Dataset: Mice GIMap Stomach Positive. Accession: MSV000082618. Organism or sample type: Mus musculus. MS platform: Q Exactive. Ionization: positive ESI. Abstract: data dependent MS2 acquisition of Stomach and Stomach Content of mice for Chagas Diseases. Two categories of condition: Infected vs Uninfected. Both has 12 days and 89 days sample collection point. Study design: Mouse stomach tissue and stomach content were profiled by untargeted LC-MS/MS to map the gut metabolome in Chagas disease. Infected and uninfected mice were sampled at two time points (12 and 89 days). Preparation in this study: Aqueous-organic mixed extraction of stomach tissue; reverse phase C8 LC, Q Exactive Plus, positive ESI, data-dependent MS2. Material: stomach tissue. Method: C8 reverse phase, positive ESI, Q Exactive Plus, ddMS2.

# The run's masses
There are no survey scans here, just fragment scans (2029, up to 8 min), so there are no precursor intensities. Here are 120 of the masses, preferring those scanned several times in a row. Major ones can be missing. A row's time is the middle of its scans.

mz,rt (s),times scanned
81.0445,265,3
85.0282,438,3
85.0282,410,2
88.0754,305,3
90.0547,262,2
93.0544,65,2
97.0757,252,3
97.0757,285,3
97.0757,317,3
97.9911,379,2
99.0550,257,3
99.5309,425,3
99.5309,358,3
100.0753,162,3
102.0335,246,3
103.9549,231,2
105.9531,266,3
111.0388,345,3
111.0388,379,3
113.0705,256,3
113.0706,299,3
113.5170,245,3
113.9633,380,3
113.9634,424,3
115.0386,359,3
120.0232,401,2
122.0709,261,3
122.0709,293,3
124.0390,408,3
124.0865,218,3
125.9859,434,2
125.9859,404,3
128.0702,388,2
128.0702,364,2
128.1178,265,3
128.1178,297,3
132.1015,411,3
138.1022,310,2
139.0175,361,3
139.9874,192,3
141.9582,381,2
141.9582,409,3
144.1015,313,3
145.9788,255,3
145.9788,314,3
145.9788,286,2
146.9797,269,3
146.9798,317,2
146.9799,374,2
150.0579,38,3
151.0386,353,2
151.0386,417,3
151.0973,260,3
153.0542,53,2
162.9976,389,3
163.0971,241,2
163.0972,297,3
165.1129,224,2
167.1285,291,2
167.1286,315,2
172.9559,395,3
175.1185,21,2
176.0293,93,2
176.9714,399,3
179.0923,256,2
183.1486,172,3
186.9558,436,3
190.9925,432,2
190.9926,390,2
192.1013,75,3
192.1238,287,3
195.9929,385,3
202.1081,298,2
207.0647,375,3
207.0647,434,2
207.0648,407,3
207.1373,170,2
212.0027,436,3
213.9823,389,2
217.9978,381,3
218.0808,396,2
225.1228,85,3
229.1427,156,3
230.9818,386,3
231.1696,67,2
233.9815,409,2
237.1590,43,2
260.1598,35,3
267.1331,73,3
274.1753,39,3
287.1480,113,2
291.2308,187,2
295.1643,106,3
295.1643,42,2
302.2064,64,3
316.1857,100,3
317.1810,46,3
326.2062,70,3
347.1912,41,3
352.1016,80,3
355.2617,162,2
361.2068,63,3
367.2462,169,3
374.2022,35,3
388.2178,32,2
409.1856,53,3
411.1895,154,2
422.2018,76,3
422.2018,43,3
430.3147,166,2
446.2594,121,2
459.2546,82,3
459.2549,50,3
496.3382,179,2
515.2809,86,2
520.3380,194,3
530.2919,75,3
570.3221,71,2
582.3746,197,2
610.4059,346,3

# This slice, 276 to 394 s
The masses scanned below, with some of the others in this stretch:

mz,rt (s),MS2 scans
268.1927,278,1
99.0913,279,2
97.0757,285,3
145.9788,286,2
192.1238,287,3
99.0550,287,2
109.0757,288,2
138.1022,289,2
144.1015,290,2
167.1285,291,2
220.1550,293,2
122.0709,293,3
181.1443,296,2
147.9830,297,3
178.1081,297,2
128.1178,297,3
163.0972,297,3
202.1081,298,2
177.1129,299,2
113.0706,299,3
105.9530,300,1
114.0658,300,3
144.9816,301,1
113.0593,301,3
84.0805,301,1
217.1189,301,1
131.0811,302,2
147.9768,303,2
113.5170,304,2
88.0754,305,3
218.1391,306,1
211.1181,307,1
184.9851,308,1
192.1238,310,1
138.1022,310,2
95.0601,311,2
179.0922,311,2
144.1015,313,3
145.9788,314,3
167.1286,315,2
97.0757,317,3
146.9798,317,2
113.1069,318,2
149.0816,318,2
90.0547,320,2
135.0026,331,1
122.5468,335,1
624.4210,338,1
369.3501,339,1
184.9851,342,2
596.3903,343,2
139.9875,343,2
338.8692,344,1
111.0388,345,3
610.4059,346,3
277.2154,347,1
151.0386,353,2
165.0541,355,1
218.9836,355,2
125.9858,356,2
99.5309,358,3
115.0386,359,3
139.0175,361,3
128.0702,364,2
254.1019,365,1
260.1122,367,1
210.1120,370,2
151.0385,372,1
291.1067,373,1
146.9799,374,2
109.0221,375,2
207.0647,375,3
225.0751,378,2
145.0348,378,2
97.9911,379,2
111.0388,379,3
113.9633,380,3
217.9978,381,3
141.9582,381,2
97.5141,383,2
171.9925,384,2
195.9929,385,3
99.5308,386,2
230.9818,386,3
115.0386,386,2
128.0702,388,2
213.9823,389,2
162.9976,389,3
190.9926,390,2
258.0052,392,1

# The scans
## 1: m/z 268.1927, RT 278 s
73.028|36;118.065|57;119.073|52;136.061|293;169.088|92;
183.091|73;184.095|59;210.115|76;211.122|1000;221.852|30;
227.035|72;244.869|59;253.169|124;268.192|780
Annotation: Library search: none. No confident formula.

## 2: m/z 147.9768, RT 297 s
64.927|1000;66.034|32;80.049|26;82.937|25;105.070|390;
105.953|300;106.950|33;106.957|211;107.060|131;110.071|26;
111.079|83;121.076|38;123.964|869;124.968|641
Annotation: Reads as inorganic or metal-containing ion.

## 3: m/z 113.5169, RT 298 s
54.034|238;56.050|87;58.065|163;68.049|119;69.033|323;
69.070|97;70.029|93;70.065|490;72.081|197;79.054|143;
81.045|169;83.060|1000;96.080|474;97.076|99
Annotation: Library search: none. No confident formula.

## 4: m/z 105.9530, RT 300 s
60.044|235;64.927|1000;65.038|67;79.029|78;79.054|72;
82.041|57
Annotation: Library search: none. No confident formula.

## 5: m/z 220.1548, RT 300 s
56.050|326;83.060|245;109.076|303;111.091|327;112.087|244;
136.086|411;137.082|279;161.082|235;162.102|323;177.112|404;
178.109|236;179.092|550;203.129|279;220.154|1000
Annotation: C11H18N5+; most likely C11H17N5 as [M+H]+. No structure assigned.
Annotated peaks: 56.050 C3H6N+; 83.060 C4H7N2+; 109.076 C6H9N2+; 111.091 C6H11N2+; 112.087 C5H10N3+; 136.086 C7H10N3+; 137.082 C6H9N4+; 161.082 C8H9N4+; 162.102 C9H12N3+; 178.109 C8H12N5+; 203.129 C11H15N4+; 220.154 precursor

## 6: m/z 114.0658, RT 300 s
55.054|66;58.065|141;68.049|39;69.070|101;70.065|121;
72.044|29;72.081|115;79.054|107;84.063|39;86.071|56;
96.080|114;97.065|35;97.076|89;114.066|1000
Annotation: The ion is C4H8N3O+.

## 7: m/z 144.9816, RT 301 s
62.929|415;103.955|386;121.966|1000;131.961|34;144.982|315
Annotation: Reads as inorganic or metal-containing ion.

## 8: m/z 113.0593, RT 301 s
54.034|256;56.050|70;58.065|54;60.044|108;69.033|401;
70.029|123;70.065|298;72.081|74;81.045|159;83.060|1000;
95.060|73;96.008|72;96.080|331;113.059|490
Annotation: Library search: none. No confident formula. By mass alone: 83.060 C4H7N2+, 81.045 C4H5N2+, 70.029 C3H4NO+, 69.033 C4H5O+, 56.050 C3H6N+, 54.034 C3H4N+.

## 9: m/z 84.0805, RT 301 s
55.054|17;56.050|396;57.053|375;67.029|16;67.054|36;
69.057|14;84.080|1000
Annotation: C5H10N+; most likely C5H9N as [M+H]+. No structure assigned.
Annotated peaks: 55.054 C4H7+; 56.050 C3H6N+; 67.054 C5H7+; 84.080 precursor

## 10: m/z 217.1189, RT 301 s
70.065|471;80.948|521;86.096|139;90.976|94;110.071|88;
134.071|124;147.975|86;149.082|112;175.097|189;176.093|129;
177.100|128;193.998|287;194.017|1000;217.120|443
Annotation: Best ion formula, uncertain: C10H13N6+. This ion alone may not settle the call.

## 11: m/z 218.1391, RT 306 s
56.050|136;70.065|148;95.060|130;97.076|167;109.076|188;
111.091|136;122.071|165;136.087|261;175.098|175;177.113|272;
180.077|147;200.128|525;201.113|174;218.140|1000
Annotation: The ion is C11H16N5+. A better scan would help confirm this.
Annotated peaks: 56.050 C3H6N+; 70.065 C4H8N+; 95.060 C5H7N2+; 97.076 C5H9N2+; 109.076 C6H9N2+; 111.091 C6H11N2+; 122.071 C6H8N3+; 136.087 C7H10N3+; 175.098 C9H11N4+; 201.113 C11H13N4+; 218.140 precursor

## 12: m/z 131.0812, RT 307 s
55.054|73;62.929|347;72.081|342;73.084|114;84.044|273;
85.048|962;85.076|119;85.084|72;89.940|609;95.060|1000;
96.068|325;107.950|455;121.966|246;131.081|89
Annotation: Best ion formula, uncertain: C5H11N2O2+.

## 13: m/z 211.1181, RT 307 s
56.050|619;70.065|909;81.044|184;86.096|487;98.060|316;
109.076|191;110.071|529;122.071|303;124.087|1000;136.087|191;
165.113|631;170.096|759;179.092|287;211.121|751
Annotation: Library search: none. No confident formula. Mass differences fit CH4O to 179.092, CH2O2 to 165.113, C2H5NO2 to 136.087. By mass alone: 165.113 C8H13N4+, 136.087 C7H10N3+, 124.087 C6H10N3+, 122.071 C6H8N3+, 110.071 C5H8N3+, 109.076 C6H9N2+, 98.060 C5H8NO+, 86.096 C5H12N+, 81.044 C4H5N2+, 70.065 C4H8N+, 56.050 C3H6N+. Possible markers: 110.071 (histidine immonium), 86.096 (leucine or isoleucine immonium), 70.065 (proline immonium).

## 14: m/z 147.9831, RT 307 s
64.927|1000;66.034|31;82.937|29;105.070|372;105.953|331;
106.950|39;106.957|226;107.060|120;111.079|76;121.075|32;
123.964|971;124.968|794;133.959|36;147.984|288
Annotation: Reads as inorganic or metal-containing ion.

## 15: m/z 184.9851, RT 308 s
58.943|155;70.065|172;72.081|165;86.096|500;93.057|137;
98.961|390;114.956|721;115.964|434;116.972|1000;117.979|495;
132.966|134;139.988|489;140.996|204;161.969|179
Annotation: Reads as inorganic or metal-containing ion.

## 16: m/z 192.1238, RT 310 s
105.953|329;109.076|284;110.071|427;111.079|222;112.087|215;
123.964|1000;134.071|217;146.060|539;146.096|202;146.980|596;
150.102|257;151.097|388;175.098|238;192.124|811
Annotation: Best ion formula, uncertain: C9H14N5+.
Annotated peaks: 109.076 C6H9N2+; 110.071 C5H8N3+; 112.087 C5H10N3+; 134.071 C7H8N3+; 150.102 C8H12N3+; 151.097 C7H11N4+; 175.098 C9H11N4+; 192.124 precursor

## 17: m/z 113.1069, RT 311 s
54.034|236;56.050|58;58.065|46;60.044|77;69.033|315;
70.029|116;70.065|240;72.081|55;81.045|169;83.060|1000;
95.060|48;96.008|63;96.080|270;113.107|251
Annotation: C6H13N2+; most likely C6H12N2 as [M+H]+. No structure assigned.
Annotated peaks: 54.034 C3H4N+; 56.050 C3H6N+; 58.065 C3H8N+; 70.065 C4H8N+; 72.081 C4H10N+; 83.060 C4H7N2+; 96.080 C6H10N+; 113.107 precursor

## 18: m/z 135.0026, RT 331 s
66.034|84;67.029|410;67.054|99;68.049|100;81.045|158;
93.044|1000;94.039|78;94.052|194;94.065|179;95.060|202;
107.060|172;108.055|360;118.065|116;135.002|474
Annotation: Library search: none. No confident formula.

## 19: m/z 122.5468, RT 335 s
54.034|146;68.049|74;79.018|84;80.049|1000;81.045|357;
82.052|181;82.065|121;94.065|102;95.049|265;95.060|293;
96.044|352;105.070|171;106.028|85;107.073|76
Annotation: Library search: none. No confident formula.

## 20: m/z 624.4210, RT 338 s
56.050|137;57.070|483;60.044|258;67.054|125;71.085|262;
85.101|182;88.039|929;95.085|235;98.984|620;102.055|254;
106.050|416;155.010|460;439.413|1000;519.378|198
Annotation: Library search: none. Ranked ion formulas (unconfirmed): C31H63NO9P+ 0.79. If right, neutral C31H62NO9P, [M+H]+. Under C31H63NO9P+: assigned ions: 519.378 C28H56O6P+, 439.413 C28H55O3+, 155.010 C3H8O5P+, 106.050 C3H8NO3+, 102.055 C4H8NO2+, 98.984 H4O4P+, 95.085 C7H11+, 88.039 C3H6NO2+, 85.101 C6H13+, 71.085 C5H11+, 67.054 C5H7+, 60.044 C2H6NO+, 57.070 C4H9+, 56.050 C3H6N+.

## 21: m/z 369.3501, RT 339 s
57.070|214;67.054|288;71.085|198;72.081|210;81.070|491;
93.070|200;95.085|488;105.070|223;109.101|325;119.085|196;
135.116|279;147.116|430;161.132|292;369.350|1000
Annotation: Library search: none. No confident formula. By mass alone: 161.132 C12H17+, 147.116 C11H15+, 135.116 C10H15+, 119.085 C9H11+, 109.101 C8H13+, 105.070 C8H9+, 95.085 C7H11+, 93.070 C7H9+, 81.070 C6H9+, 72.081 C4H10N+, 71.085 C5H11+, 67.054 C5H7+, 57.070 C4H9+.

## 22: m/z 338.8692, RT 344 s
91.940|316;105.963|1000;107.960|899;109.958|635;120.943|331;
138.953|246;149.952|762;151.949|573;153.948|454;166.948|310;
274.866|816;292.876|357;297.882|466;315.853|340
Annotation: Reads as inorganic or metal-containing ion.

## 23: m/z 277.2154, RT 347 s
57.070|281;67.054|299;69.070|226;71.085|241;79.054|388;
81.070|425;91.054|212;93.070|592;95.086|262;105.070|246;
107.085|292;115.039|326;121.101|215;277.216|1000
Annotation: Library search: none. No confident formula. By mass alone: 121.101 C9H13+, 107.085 C8H11+, 105.070 C8H9+, 95.086 C7H11+, 93.070 C7H9+, 91.054 C7H7+, 81.070 C6H9+, 79.054 C6H7+, 71.085 C5H11+, 69.070 C5H9+, 67.054 C5H7+, 57.070 C4H9+. Possible markers: 91.054 (benzyl or tropylium).

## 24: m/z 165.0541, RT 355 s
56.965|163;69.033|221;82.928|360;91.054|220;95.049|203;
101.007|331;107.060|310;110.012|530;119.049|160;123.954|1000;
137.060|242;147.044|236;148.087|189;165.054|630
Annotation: The ion is C9H9O3+.

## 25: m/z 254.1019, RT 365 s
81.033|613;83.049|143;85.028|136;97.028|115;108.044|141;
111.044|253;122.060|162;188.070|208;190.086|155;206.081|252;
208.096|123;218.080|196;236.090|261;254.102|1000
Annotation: The ion is C12H16NO5+.
Annotated peaks: 81.033 C5H5O+; 83.049 C5H7O+; 85.028 C4H5O2+; 97.028 C5H5O2+; 108.044 C6H6NO+; 111.044 C6H7O2+; 122.060 C7H8NO+; 188.070 C11H10NO2+; 190.086 C11H12NO2+; 206.081 C11H12NO3+; 208.096 C11H14NO3+; 218.080 C12H12NO3+; 236.090 C12H14NO4+; 254.102 precursor
Chance of each structure: O=C(CNc1ccc(O)cc1)C(O)C(O)C(O)CO as [M+H-H2O]+ (in silico) (7%); O=Cc1ccc2n1CC1(CC(O)C(O)CO1)OC2 as [M+H]+ (5%); none of these (88%)

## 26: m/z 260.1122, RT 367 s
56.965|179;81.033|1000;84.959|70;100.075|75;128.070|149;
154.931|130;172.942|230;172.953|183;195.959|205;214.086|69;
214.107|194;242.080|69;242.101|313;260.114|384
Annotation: The ion is C11H18NO6+.
Annotated peaks: 81.033 C5H5O+; 100.075 C5H10NO+; 128.070 C6H10NO2+; 214.107 C10H16NO4+; 242.101 C11H16NO5+; 260.114 precursor

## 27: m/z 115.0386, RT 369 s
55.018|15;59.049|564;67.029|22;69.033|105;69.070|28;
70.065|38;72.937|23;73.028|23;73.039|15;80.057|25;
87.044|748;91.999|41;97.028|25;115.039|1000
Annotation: The ion is C5H7O3+. May be an in-source fragment.
Annotated peaks: 59.049 C3H7O+; 69.033 C4H5O+; 87.044 C4H7O2+; 115.039 precursor

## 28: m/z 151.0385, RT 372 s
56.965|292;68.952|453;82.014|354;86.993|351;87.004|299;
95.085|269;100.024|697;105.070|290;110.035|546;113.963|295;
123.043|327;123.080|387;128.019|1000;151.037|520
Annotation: The ion is C8H7O3+. May be an in-source fragment.

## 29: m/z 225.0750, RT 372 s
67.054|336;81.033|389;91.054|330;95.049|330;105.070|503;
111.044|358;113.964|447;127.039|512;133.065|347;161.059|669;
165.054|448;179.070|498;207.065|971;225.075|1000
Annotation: The ion is C11H13O5+.
Annotated peaks: 67.054 C5H7+; 81.033 C5H5O+; 91.054 C7H7+; 95.049 C6H7O+; 105.070 C8H9+; 111.044 C6H7O2+; 127.039 C6H7O3+; 133.065 C9H9O+; 161.059 C10H9O2+; 165.054 C9H9O3+; 179.070 C10H11O3+; 207.065 C11H11O4+; 225.075 precursor
Chance of each structure for C11H12O5 [M+H]+: Trinexapac, O=C1CC(C(=O)O)CC(=O)C1=C(O)C1CC1 (9%); Massarilactone H, C=C1OC(=O)C2=C1OC(C=CC)C(O)C2O (4%); none of these (87%)

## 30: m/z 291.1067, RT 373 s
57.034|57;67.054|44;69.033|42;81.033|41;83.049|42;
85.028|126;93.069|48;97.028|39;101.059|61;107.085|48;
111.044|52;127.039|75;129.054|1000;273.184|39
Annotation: Tentatively 2,5-dimethyl-4-hydroxy-3(2H)-furanone beta-glucopyranoside, CC1=C(OC2OC(CO)C(O)C(O)C2O)C(=O)C(C)O1 or a related isomer (C12H18O8, [M+H]+). Likely class: Organooxygen compounds.
Annotated peaks: 57.034 C3H5O+; 67.054 C5H7+; 69.033 C4H5O+; 81.033 C5H5O+; 83.049 C5H7O+; 85.028 C4H5O2+; 93.069 C7H9+; 101.059 C5H9O2+; 107.085 C8H11+; 111.044 C6H7O2+; 127.039 C6H7O3+; 129.054 C6H9O3+
Chance of each structure for C12H18O8 [M+H]+: 2,5-dimethyl-4-hydroxy-3(2H)-furanone beta-glucopyranoside, CC1=C(OC2OC(CO)C(O)C(O)C2O)C(=O)C(C)O1 (30%); CC1=C(OC2OC(CO)C(O)C(O)C2O)C(=O)OC1C (7%); CC1=C(OC2OC(CO)C(O)C(O)C2O)OC(C)C1=O (4%); none of these (59%)

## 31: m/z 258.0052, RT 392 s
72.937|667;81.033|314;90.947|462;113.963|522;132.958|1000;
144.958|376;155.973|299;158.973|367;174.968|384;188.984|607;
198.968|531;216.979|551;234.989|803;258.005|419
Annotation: Reads as inorganic or metal-containing ion.

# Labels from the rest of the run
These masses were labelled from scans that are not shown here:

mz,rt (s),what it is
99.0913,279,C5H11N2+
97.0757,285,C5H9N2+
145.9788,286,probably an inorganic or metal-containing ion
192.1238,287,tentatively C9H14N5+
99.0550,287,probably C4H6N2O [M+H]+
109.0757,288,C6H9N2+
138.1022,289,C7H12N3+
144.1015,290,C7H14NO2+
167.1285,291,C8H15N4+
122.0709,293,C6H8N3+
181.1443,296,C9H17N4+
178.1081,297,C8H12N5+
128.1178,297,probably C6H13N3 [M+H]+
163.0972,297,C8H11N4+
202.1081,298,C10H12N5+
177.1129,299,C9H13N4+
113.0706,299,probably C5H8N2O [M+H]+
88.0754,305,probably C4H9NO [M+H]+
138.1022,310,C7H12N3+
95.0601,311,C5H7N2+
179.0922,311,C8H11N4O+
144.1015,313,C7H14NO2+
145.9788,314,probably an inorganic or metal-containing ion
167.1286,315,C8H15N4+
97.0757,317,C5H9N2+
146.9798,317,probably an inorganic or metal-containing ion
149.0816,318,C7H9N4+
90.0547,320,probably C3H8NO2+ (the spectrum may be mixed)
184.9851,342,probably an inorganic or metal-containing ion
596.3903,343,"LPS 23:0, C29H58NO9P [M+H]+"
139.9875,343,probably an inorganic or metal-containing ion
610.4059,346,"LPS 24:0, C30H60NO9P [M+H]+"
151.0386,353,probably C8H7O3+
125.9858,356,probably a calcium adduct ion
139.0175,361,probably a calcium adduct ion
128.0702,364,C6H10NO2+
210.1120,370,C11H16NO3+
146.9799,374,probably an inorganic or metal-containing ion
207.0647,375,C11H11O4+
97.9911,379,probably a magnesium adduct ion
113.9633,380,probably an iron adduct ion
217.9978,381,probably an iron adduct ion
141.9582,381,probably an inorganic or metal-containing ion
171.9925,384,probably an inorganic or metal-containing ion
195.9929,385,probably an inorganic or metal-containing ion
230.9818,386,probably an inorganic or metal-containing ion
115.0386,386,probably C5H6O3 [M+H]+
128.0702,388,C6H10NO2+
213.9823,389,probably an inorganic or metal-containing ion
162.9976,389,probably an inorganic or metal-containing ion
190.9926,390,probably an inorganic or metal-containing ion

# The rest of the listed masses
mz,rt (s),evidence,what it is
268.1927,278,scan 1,unknown
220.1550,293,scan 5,probably C11H17N5 [M+H]+
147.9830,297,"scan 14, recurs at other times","probably an inorganic or metal-containing ion (perhaps background, or a peak's tail)"
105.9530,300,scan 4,unknown
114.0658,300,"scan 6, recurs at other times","probably C4H8N3O+ (perhaps background, or a peak's tail)"
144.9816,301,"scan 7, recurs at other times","probably an inorganic or metal-containing ion (perhaps background, or a peak's tail)"
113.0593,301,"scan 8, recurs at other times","unknown (perhaps background, or a peak's tail)"
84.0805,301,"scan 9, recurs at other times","probably C5H9N [M+H]+ (perhaps background, or a peak's tail)"
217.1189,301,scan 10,tentatively C10H13N6+
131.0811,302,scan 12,tentatively C5H11N2O2+
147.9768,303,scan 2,probably an inorganic or metal-containing ion
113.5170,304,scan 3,unknown
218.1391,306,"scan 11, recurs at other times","probably C11H16N5+ (perhaps background, or a peak's tail)"
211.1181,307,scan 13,unknown
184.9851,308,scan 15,probably an inorganic or metal-containing ion
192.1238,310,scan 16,tentatively C9H14N5+
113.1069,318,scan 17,probably C6H12N2 [M+H]+
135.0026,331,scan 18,unknown
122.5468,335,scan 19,unknown
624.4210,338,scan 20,unknown
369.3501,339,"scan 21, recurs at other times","unknown (perhaps background, or a peak's tail)"
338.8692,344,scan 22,probably an inorganic or metal-containing ion
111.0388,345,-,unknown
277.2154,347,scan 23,unknown
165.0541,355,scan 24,probably C9H9O3+
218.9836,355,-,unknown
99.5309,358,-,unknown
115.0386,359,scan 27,C5H7O3+
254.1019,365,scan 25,C12H16NO5+
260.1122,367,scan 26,C11H18NO6+
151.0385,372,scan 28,probably C8H7O3+
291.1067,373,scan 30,"tentatively 2,5-dimethyl-4-hydroxy-3(2H)-furanone beta-glucopyranoside or an isomer, C12H18O8 [M+H]+"
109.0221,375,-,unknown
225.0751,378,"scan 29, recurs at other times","C11H13O5+ (perhaps background, or a peak's tail)"
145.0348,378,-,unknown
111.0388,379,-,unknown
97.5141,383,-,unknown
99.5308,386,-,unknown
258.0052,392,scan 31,probably an inorganic or metal-containing ion